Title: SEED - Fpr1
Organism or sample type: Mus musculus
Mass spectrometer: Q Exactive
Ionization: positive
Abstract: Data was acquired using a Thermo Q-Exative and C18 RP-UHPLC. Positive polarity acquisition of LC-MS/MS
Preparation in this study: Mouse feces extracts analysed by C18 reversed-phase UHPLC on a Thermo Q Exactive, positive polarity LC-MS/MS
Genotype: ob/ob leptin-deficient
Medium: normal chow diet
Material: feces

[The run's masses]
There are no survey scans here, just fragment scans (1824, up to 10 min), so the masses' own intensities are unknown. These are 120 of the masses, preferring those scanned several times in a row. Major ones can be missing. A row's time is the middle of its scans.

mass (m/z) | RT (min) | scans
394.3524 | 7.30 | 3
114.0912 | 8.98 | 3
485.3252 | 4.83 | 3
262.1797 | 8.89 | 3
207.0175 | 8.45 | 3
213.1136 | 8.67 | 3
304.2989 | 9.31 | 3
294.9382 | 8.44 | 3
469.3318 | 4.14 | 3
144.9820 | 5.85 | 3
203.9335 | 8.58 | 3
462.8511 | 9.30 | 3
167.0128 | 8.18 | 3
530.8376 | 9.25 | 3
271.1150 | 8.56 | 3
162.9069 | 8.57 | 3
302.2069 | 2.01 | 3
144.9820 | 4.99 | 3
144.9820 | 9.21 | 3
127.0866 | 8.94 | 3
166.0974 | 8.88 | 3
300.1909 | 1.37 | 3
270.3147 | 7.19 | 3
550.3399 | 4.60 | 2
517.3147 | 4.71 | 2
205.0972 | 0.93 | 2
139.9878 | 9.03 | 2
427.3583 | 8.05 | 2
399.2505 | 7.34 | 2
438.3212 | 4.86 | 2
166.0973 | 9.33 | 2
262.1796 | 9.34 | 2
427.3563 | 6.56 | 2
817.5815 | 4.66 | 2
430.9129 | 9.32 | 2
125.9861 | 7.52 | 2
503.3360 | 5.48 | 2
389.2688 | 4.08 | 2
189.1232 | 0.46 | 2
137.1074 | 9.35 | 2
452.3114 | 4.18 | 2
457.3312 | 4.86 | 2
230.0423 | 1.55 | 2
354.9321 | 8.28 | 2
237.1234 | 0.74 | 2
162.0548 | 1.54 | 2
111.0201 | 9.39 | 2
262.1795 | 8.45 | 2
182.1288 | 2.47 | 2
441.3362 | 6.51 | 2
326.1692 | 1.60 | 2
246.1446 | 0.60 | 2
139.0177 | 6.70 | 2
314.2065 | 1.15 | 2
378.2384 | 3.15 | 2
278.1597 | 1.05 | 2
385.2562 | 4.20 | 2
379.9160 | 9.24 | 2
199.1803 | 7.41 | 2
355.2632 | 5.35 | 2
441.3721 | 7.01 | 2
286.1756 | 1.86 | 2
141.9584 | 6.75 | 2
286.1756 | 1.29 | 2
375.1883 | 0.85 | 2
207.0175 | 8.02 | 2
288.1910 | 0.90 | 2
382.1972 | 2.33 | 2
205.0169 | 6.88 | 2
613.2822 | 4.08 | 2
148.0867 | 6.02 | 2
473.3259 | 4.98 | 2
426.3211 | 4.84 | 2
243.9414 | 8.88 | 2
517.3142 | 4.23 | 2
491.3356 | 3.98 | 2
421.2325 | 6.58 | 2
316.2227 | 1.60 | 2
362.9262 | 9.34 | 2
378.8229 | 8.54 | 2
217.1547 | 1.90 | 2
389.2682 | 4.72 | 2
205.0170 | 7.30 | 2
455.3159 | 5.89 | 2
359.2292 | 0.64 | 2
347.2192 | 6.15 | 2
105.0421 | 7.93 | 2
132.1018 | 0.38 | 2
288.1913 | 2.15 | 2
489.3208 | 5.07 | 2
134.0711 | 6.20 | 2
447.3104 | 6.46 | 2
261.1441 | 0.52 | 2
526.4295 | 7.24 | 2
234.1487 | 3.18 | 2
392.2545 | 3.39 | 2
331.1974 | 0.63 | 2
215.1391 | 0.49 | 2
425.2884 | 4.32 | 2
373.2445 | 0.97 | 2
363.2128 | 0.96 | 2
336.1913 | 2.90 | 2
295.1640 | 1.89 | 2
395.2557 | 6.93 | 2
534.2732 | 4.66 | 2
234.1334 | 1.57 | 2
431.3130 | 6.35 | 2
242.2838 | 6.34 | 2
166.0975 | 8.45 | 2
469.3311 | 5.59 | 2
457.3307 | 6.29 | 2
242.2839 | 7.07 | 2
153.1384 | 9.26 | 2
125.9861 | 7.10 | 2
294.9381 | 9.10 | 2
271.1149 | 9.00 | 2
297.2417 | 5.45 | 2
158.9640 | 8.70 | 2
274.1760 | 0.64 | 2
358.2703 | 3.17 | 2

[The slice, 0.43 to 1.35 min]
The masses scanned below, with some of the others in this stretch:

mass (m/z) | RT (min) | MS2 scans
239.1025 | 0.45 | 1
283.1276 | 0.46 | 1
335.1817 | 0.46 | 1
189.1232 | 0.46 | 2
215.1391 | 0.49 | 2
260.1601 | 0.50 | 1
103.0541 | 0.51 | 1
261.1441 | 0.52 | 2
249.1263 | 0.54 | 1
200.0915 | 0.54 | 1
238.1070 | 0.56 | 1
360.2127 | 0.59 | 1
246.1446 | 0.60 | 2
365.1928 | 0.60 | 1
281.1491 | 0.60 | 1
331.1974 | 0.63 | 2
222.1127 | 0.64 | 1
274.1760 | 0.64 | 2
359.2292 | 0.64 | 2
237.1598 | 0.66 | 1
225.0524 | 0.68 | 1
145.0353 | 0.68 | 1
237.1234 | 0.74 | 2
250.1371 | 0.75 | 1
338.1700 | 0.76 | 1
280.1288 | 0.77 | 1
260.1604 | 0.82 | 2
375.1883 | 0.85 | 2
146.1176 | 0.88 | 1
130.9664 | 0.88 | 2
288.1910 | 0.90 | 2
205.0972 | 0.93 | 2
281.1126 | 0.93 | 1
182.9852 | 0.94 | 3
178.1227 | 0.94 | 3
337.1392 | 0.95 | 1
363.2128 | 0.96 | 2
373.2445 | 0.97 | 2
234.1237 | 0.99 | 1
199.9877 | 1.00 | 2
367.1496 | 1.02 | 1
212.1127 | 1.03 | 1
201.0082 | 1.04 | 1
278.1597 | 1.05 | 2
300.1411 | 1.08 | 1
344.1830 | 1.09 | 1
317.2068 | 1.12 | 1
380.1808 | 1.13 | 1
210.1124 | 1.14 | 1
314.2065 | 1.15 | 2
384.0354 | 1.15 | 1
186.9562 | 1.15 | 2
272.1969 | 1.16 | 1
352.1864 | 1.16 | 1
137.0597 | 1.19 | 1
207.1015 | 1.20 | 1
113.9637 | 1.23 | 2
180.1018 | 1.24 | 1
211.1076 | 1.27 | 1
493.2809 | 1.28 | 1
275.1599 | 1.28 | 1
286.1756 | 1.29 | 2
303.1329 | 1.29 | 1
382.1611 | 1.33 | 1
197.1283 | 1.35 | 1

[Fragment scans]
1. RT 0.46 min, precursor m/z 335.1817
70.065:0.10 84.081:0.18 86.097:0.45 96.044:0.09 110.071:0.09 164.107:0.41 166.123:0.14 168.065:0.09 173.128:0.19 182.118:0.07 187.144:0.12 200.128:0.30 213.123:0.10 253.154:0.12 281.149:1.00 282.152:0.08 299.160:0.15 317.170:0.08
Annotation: Likely formula C14H26N2O7 ([M+H]+, ion C14H27N2O7+). This scan alone may not settle the call.
Peak formulas, by exact mass:
  70.065 C4H8N+
  84.081 C5H10N+
  86.097 C5H12N+
  96.044 C5H6NO+
  164.107 C10H14NO+
  166.123 C10H16NO+
  168.065 C8H10NO3+
  173.128 C8H17N2O2+
  182.118 C10H16NO2+
  187.144 C9H19N2O2+
  200.128 C10H18NO3+
  213.123 C10H17N2O3+
  253.154 C13H21N2O3+
  281.149 C14H21N2O4+ loss of 3 H2O
  299.160 C14H23N2O5+ loss of 2 H2O
  317.170 C14H25N2O6+ loss of H2O

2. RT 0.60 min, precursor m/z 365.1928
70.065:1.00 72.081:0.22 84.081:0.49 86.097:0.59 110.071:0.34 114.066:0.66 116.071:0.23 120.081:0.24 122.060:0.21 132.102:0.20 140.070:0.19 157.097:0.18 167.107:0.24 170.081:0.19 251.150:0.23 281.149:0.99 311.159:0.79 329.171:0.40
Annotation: Likely formula C15H28N2O8 ([M+H]+, ion C15H29N2O8+).
Peak formulas, by exact mass:
  70.065 C4H8N+
  72.081 C4H10N+
  84.081 C5H10N+
  86.097 C5H12N+
  116.071 C5H10NO2+
  120.081 C8H10N+
  122.060 C7H8NO+
  132.102 C6H14NO2+
  140.070 C7H10NO2+
  157.097 C7H13N2O2+
  167.107 C10H15O2+
  170.081 C8H12NO3+
  281.149 C14H21N2O4+
  311.159 C15H23N2O5+ loss of 3 H2O
  329.171 C15H25N2O6+ loss of 2 H2O

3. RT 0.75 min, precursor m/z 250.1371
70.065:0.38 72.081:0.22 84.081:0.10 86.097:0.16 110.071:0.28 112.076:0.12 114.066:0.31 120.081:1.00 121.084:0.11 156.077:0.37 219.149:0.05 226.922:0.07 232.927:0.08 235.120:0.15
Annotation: By mass alone: 120.081 C8H10N+, 110.071 C5H8N3+, 86.097 C5H12N+, 84.081 C5H10N+, 72.081 C4H10N+, 70.065 C4H8N+. Commonly read as 120.081 (phenylalanine immonium), 110.071 (histidine immonium), 86.097 (leucine or isoleucine immonium), though other structures fit.

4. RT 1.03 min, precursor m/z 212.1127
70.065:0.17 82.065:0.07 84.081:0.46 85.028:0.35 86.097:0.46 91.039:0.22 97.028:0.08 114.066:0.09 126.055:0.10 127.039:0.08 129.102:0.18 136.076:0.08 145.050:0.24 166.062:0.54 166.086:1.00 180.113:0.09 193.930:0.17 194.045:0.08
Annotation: Best ion formula, uncertain: C7H18NO6+.

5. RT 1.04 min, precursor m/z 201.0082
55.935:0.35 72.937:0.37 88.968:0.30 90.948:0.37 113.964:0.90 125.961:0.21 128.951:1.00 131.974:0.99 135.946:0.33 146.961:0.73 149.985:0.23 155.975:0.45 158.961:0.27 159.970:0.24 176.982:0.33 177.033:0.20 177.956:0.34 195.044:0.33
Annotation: Likely inorganic or metal-containing ion.

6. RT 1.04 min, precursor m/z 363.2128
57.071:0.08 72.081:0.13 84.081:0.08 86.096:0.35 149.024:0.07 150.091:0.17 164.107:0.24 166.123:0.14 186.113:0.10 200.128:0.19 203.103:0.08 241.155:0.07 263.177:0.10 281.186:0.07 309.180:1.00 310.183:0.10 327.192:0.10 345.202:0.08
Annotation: Likely formula C16H30N2O7 ([M+H]+, ion C16H31N2O7+).
Peak formulas, by exact mass:
  57.071 C4H9+
  72.081 C4H10N+
  84.081 C5H10N+
  86.096 C5H12N+
  149.024 C8H5O3+
  150.091 C9H12NO+
  164.107 C10H14NO+
  166.123 C10H16NO+
  186.113 C9H16NO3+
  200.128 C10H18NO3+
  203.103 C8H15N2O4+
  241.155 C12H21N2O3+
  281.186 C15H25N2O3+
  309.180 C16H25N2O4+ loss of 3 H2O
  327.192 C16H27N2O5+ loss of 2 H2O
  345.202 C16H29N2O6+ loss of H2O

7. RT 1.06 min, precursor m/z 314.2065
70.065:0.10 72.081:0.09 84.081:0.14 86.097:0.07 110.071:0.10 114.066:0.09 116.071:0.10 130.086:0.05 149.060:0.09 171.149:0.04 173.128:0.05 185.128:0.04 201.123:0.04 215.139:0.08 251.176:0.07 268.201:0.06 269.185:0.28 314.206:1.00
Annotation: Best ion formula, uncertain: C15H28N3O4+.
Peak formulas, by exact mass:
  70.065 C4H8N+
  72.081 C4H10N+
  84.081 C5H10N+
  86.097 C5H12N+
  110.071 C5H8N3+
  114.066 C4H8N3O+
  116.071 C5H10NO2+
  130.086 C6H12NO2+
  149.060 C9H9O2+
  171.149 C9H19N2O+
  173.128 C8H17N2O2+
  185.128 C9H17N2O2+
  201.123 C9H17N2O3+
  215.139 C10H19N2O3+ loss of C5H9NO
  251.176 C14H23N2O2+ loss of CH5NO2
  268.201 C14H26N3O2+ loss of CH2O2
  269.185 C14H25N2O3+ loss of CH3NO
  314.206 C15H28N3O4+ precursor

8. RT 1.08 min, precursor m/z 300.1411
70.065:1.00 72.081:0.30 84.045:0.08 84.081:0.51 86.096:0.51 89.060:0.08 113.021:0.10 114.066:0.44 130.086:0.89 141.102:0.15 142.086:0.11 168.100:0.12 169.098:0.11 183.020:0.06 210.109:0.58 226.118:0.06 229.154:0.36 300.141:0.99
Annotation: Likely formula C12H23NO6 ([M+Na]+, ion C12H23NNaO6+). Another ion of the same compound would help confirm this.
Peak formulas, by exact mass:
  70.065 C4H8N+
  72.081 C4H10N+
  84.045 C4H6NO+
  84.081 C5H10N+
  86.096 C5H12N+
  89.060 C4H9O2+
  113.021 C3H6NaO3+
  130.086 C6H12NO2+
  142.086 C7H12NO2+
  168.100 C7H15NNaO2+
  210.109 C9H17NNaO3+ loss of C3H6O3
  300.141 C12H23NNaO6+ precursor

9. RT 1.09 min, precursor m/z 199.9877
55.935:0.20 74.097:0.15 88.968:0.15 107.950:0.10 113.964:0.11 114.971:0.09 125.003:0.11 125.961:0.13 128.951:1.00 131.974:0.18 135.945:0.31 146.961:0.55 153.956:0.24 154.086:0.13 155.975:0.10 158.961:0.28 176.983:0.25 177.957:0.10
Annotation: Likely inorganic or metal-containing ion.

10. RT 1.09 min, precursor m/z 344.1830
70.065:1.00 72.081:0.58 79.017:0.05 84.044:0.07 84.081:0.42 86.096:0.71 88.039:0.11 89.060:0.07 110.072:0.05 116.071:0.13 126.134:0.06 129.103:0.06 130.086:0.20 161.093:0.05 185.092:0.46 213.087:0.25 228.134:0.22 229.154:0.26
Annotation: Tentatively Asp-Pro-Ile, CCC(C)C(NC(=O)C1CCCN1C(=O)C(N)CC(=O)O)C(=O)O or a related isomer (C15H25N3O6, [M+H]+).
Peak formulas, by exact mass:
  70.065 C4H8N+
  72.081 C4H10N+
  79.017 C5H3O+
  84.044 C4H6NO+
  84.081 C5H10N+
  86.096 C5H12N+
  88.039 C3H6NO2+
  89.060 C4H9O2+
  110.072 C5H8N3+
  116.071 C5H10NO2+
  129.103 C6H13N2O+
  130.086 C6H12NO2+
  161.093 C6H13N2O3+
  185.092 C8H13N2O3+
  213.087 C9H13N2O4+
  228.134 C10H18N3O3+
  229.154 C11H21N2O3+
Candidates for C15H25N3O6 [M+H]+, with the chance of each:
  0.23 Asp-Pro-Ile, CCC(C)C(NC(=O)C1CCCN1C(=O)C(N)CC(=O)O)C(=O)O
  0.16 Asp-Pro-Leu, CC(C)CC(NC(=O)C1CCCN1C(=O)C(N)CC(=O)O)C(=O)O
  0.61 not listed

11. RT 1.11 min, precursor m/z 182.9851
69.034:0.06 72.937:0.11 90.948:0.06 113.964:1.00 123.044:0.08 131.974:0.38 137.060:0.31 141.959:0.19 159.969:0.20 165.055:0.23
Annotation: Likely inorganic or metal-containing ion.

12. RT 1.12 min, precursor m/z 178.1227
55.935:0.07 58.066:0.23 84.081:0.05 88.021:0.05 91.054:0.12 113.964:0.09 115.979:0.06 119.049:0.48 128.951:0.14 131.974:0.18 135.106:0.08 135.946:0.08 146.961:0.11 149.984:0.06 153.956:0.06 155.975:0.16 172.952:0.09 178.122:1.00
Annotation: Ion formula C11H16NO+; adduct and structure open.

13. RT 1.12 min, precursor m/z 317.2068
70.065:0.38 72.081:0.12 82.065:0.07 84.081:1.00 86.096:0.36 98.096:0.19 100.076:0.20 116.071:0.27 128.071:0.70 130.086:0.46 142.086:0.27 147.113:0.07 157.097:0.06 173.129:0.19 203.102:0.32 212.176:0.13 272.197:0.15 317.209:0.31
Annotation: Likely formula C15H28N2O5 ([M+H]+, ion C15H29N2O5+). Class: Carboxylic acids and derivatives.
Peak formulas, by exact mass:
  70.065 C4H8N+
  72.081 C4H10N+
  82.065 C5H8N+
  84.081 C5H10N+
  86.096 C5H12N+
  98.096 C6H12N+
  100.076 C5H10NO+
  116.071 C5H10NO2+
  128.071 C6H10NO2+
  130.086 C6H12NO2+
  142.086 C7H12NO2+
  147.113 C6H15N2O2+
  157.097 C7H13N2O2+
  173.129 C8H17N2O2+
  203.102 C8H15N2O4+
  317.209 C15H29N2O5+ precursor

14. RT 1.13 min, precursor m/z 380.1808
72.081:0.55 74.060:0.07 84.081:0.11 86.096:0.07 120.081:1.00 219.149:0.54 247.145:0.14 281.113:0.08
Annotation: Tentatively Val-Phe-Asp, CC(C)C(N)C(=O)NC(Cc1ccccc1)C(=O)NC(CC(=O)O)C(=O)O or a related isomer (C18H25N3O6, [M+H]+). Class: Polypeptides.
Peak formulas, by exact mass:
  72.081 C4H10N+
  74.060 C3H8NO+
  84.081 C5H10N+
  86.096 C5H12N+
  120.081 C8H10N+
  219.149 C13H19N2O+
  247.145 C14H19N2O2+
  281.113 C13H17N2O5+ loss of C5H9NO

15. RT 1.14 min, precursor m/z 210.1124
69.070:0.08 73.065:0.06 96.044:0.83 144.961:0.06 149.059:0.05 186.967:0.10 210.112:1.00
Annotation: Best ion formula, uncertain: C11H16NO3+.
Peak formulas, by exact mass:
  69.070 C5H9+
  73.065 C4H9O+
  96.044 C5H6NO+
  149.059 C9H9O2+ loss of C2H7NO
  210.112 C11H16NO3+ precursor

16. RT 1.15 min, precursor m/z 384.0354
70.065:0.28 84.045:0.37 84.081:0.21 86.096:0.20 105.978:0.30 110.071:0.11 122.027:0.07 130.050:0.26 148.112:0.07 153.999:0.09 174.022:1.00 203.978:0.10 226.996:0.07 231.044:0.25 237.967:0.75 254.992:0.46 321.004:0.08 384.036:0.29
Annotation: Best ion formula, uncertain: C11H18N3O6S3+.
Peak formulas, by exact mass:
  70.065 C4H8N+
  84.045 C4H6NO+
  84.081 C5H10N+
  86.096 C5H12N+
  110.071 C5H8N3+
  122.027 C3H8NO2S+
  130.050 C5H8NO3+
  148.112 C10H14N+
  153.999 C3H8NO2S2+
  174.022 C6H8NO3S+
  203.978 C6H6NO3S2+
  231.044 C8H11N2O4S+
  237.967 C6H8NO3S3+
  254.992 C6H11N2O3S3+
  321.004 C10H13N2O4S3+ loss of CH5NO2
  384.036 C11H18N3O6S3+ precursor
Candidates for C11H19N3O7S3 [M+H-H2O]+, with the chance of each:
  0.09 NC(CCC(=O)NC(CSSSCC(N)C(=O)O)C(=O)O)C(=O)O (in silico)
  0.08 NC(CSSSCC(N)C(=O)NC(CCC(=O)O)C(=O)O)C(=O)O (in silico)
  0.83 not listed

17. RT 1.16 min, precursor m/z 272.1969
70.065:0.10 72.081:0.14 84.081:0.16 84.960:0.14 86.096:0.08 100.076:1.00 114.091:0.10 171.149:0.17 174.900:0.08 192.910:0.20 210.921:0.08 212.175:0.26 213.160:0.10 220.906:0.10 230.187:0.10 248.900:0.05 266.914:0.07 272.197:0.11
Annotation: Tentatively N-[4-[3-acetamidopropyl(acetyl)amino]butyl]acetamide, CC(=O)NCCCCN(CCCNC(C)=O)C(C)=O (C13H25N3O3, [M+H]+).
Peak formulas, by exact mass:
  70.065 C4H8N+
  72.081 C4H10N+
  84.081 C5H10N+
  86.096 C5H12N+
  100.076 C5H10NO+
  114.091 C6H12NO+
  171.149 C9H19N2O+
  212.175 C11H22N3O+ loss of C2H4O2
  213.160 C11H21N2O2+ loss of C2H5NO
  230.187 C11H24N3O2+ loss of C2H2O
  272.197 C13H26N3O3+ precursor
Candidates for C13H25N3O3 [M+H]+, with the chance of each:
  0.55 N-[4-[3-acetamidopropyl(acetyl)amino]butyl]acetamide, CC(=O)NCCCCN(CCCNC(C)=O)C(C)=O
  0.45 not listed

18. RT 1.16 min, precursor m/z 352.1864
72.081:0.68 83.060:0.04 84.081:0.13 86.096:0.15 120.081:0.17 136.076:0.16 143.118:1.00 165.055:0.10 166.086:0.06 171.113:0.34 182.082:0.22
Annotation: Tentatively Ala-Val-Tyr, CC(N)C(=O)NC(C(=O)NC(Cc1ccc(O)cc1)C(=O)O)C(C)C or a related isomer (C17H25N3O5, [M+H]+).
Peak formulas, by exact mass:
  72.081 C4H10N+
  83.060 C4H7N2+
  84.081 C5H10N+
  86.096 C5H12N+
  120.081 C8H10N+
  136.076 C8H10NO+
  143.118 C7H15N2O+
  165.055 C9H9O3+
  166.086 C9H12NO2+
  171.113 C8H15N2O2+
  182.082 C9H12NO3+

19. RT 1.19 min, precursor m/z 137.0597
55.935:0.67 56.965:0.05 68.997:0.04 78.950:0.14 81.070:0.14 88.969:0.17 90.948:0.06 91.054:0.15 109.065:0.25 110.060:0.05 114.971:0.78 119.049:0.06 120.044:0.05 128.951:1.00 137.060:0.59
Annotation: Ion formula C8H9O2+; adduct and structure open. May be an in-source fragment. Much of the strong signal is not assigned to this ion.

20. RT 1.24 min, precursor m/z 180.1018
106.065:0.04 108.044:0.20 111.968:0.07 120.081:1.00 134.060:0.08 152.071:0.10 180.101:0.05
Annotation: Likely formula C10H13NO2 ([M+H]+, ion C10H14NO2+).
Peak formulas, by exact mass:
  106.065 C7H8N+ loss of C3H6O2
  108.044 C6H6NO+ loss of C4H8O
  120.081 C8H10N+ loss of C2H4O2
  134.060 C8H8NO+ loss of C2H6O
  152.071 C8H10NO2+ loss of C2H4
  180.101 C10H14NO2+ precursor

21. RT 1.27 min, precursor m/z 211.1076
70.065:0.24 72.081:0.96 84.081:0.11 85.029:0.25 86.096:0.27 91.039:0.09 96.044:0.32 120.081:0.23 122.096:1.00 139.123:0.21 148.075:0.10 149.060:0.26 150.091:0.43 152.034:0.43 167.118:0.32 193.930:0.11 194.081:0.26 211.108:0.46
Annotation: Likely formula C10H14N2O3 ([M+H]+, ion C10H15N2O3+).
Peak formulas, by exact mass:
  70.065 C4H8N+
  72.081 C4H10N+
  84.081 C5H10N+
  85.029 C4H5O2+
  86.096 C5H12N+
  91.039 C3H7O3+
  96.044 C5H6NO+
  120.081 C8H10N+ loss of C2H5NO3
  122.096 C8H12N+ loss of C2H3NO3
  139.123 C8H15N2+ loss of C2O3
  148.075 C9H10NO+ loss of CH5NO2
  149.060 C9H9O2+ loss of CH6N2O
  150.091 C9H12NO+ loss of CH3NO2
  152.034 C7H6NO3+ loss of C3H9N
  167.118 C9H15N2O+ loss of CO2
  194.081 C10H12NO3+ loss of NH3
  211.108 C10H15N2O3+ precursor
Candidates for C10H14N2O3 [M+H]+, with the chance of each:
  0.12 NCCCCn1c(C=O)ccc1C(=O)O (in silico)
  0.88 not listed

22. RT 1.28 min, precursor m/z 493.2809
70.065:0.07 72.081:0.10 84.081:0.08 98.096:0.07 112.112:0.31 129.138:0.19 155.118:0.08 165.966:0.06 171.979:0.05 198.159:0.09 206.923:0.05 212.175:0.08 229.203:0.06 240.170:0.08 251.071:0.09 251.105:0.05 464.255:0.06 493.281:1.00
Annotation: Tentatively O=C1C2c3cc(ccc3OC2c2ccc(O)cc2)C2CC(O)=NCCCN1CCCCNCCCN2 or a related isomer (C28H36N4O4, [M+H]+). Class: 2-arylbenzofuran flavonoids.
Peak formulas, by exact mass:
  70.065 C4H8N+
  72.081 C4H10N+
  84.081 C5H10N+
  98.096 C6H12N+
  112.112 C7H14N+
  129.138 C7H17N2+
  155.118 C8H15N2O+
  198.159 C10H20N3O+
  240.170 C12H22N3O2+
  251.071 C16H11O3+
  251.105 C15H13N3O+•
  464.255 C27H34N3O4+ loss of CH3N
  493.281 C28H37N4O4+ precursor
Candidates for C28H36N4O4 [M+H]+, with the chance of each:
  0.36 O=C1C2c3cc(ccc3OC2c2ccc(O)cc2)C2CC(O)=NCCCN1CCCCNCCCN2
  0.12 O=C1CC2NCCCNCCCCN(CCCN1)C(=O)C1c3c(cccc32)OC1c1ccc(O)cc1
  0.09 O=C1CC2NCCCNCCCCN(CCCN1)C(=O)C=Cc1ccc(O)c(c1)Oc1ccc2cc1
  0.06 O=C1CC2NCCCCNCCCN(CCCN1)C(=O)C1c3cc2ccc3OC1c1ccc(O)cc1
  0.37 not listed

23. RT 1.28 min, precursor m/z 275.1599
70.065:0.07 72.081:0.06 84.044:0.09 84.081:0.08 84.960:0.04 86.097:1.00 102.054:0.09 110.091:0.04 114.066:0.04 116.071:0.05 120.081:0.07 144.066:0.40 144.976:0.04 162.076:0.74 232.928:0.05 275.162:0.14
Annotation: Likely formula C12H22N2O5 ([M+H]+, ion C12H23N2O5+). Class: Carboxylic acids and derivatives.
Peak formulas, by exact mass:
  70.065 C4H8N+
  72.081 C4H10N+
  84.044 C4H6NO+
  84.081 C5H10N+
  86.097 C5H12N+
  102.054 C4H8NO2+
  116.071 C5H10NO2+
  120.081 C8H10N+
  144.066 C6H10NO3+
  162.076 C6H12NO4+
  275.162 C12H23N2O5+ precursor
Candidates for C12H22N2O5 [M+H]+, with the chance of each:
  0.11 COC(=O)C(CCC(=O)O)NC(=O)C(N)CC(C)C (in silico)
  0.89 not listed

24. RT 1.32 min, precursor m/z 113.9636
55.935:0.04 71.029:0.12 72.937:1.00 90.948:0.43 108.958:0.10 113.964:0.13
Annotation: Reads as iron adduct ion (FeC2H4NO+).

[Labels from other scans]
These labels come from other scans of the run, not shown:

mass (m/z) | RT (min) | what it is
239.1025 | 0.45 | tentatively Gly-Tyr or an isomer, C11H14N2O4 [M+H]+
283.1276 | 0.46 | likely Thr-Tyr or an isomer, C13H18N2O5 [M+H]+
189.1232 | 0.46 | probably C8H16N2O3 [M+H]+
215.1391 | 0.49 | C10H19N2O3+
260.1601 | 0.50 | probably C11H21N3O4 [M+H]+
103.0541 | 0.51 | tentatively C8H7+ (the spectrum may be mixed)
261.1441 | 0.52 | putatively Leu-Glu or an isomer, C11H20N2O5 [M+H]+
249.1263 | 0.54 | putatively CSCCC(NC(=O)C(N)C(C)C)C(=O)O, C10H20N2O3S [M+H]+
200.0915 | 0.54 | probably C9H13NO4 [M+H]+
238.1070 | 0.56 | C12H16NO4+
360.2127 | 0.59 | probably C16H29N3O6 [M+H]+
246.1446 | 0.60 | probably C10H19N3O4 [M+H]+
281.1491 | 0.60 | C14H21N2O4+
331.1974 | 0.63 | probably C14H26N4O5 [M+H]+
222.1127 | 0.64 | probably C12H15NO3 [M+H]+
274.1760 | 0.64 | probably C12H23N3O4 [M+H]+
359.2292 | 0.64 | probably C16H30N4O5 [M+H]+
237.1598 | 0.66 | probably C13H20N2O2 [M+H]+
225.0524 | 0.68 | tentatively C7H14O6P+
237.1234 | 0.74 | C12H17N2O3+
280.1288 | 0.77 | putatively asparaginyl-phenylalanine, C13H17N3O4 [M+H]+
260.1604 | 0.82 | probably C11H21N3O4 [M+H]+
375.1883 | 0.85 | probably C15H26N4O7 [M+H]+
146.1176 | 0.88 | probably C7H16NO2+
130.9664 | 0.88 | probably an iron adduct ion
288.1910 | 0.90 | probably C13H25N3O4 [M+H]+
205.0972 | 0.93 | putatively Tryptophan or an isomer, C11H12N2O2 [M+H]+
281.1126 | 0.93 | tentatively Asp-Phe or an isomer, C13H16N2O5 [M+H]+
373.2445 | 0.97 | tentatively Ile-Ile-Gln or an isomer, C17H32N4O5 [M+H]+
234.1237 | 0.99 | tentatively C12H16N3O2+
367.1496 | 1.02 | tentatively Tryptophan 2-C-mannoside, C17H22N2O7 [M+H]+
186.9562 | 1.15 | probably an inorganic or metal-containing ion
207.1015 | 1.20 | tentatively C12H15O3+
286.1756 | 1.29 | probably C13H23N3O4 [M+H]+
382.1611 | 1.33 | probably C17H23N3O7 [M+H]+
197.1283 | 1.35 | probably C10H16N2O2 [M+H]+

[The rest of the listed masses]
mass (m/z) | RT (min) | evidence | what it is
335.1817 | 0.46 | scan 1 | probably C14H26N2O7 [M+H]+
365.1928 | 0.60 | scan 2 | probably C15H28N2O8 [M+H]+
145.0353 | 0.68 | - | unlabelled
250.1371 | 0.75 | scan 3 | unlabelled
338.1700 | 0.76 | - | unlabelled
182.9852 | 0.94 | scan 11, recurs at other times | probably an inorganic or metal-containing ion (perhaps background, or a peak's tail)
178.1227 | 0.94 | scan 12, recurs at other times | probably C11H16NO+ (perhaps background, or a peak's tail)
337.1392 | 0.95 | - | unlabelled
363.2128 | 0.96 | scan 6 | probably C16H30N2O7 [M+H]+
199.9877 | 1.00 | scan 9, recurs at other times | probably an inorganic or metal-containing ion (perhaps background, or a peak's tail)
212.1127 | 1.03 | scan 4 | tentatively C7H18NO6+
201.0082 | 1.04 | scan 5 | probably an inorganic or metal-containing ion
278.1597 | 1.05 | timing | probably [M+H]+ of the molecule that gives 300.1411 (C12H23NO6)
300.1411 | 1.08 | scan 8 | probably C12H23NO6 [M+Na]+
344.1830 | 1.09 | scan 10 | tentatively Asp-Pro-Ile or an isomer, C15H25N3O6 [M+H]+
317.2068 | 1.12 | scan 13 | probably C15H28N2O5 [M+H]+
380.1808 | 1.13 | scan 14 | tentatively Val-Phe-Asp or an isomer, C18H25N3O6 [M+H]+
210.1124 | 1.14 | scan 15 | tentatively C11H16NO3+
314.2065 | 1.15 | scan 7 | tentatively C15H28N3O4+
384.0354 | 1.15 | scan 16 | tentatively C11H18N3O6S3+
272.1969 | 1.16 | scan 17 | tentatively N-[4-[3-acetamidopropyl(acetyl)amino]butyl]acetamide, C13H25N3O3 [M+H]+
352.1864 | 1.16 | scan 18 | tentatively Ala-Val-Tyr or an isomer, C17H25N3O5 [M+H]+
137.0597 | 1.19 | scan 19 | probably C8H9O2+ (the spectrum may be mixed)
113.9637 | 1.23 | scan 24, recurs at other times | probably an iron adduct ion (perhaps background, or a peak's tail)
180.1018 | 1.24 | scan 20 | probably C10H13NO2 [M+H]+
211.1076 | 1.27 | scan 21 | probably C10H14N2O3 [M+H]+
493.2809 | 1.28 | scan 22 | tentatively O=C1C2c3cc(ccc3OC2c2ccc(O)cc2)C2CC(O)=NCCCN1CCCCNCCCN2 or an isomer, C28H36N4O4 [M+H]+
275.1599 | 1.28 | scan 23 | probably C12H22N2O5 [M+H]+
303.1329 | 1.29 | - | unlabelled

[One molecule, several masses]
- At 1.08 min, 2 masses probably come from one molecule, C12H23NO6: 300.1411 [M+Na]+ and 278.1597 [M+H]+.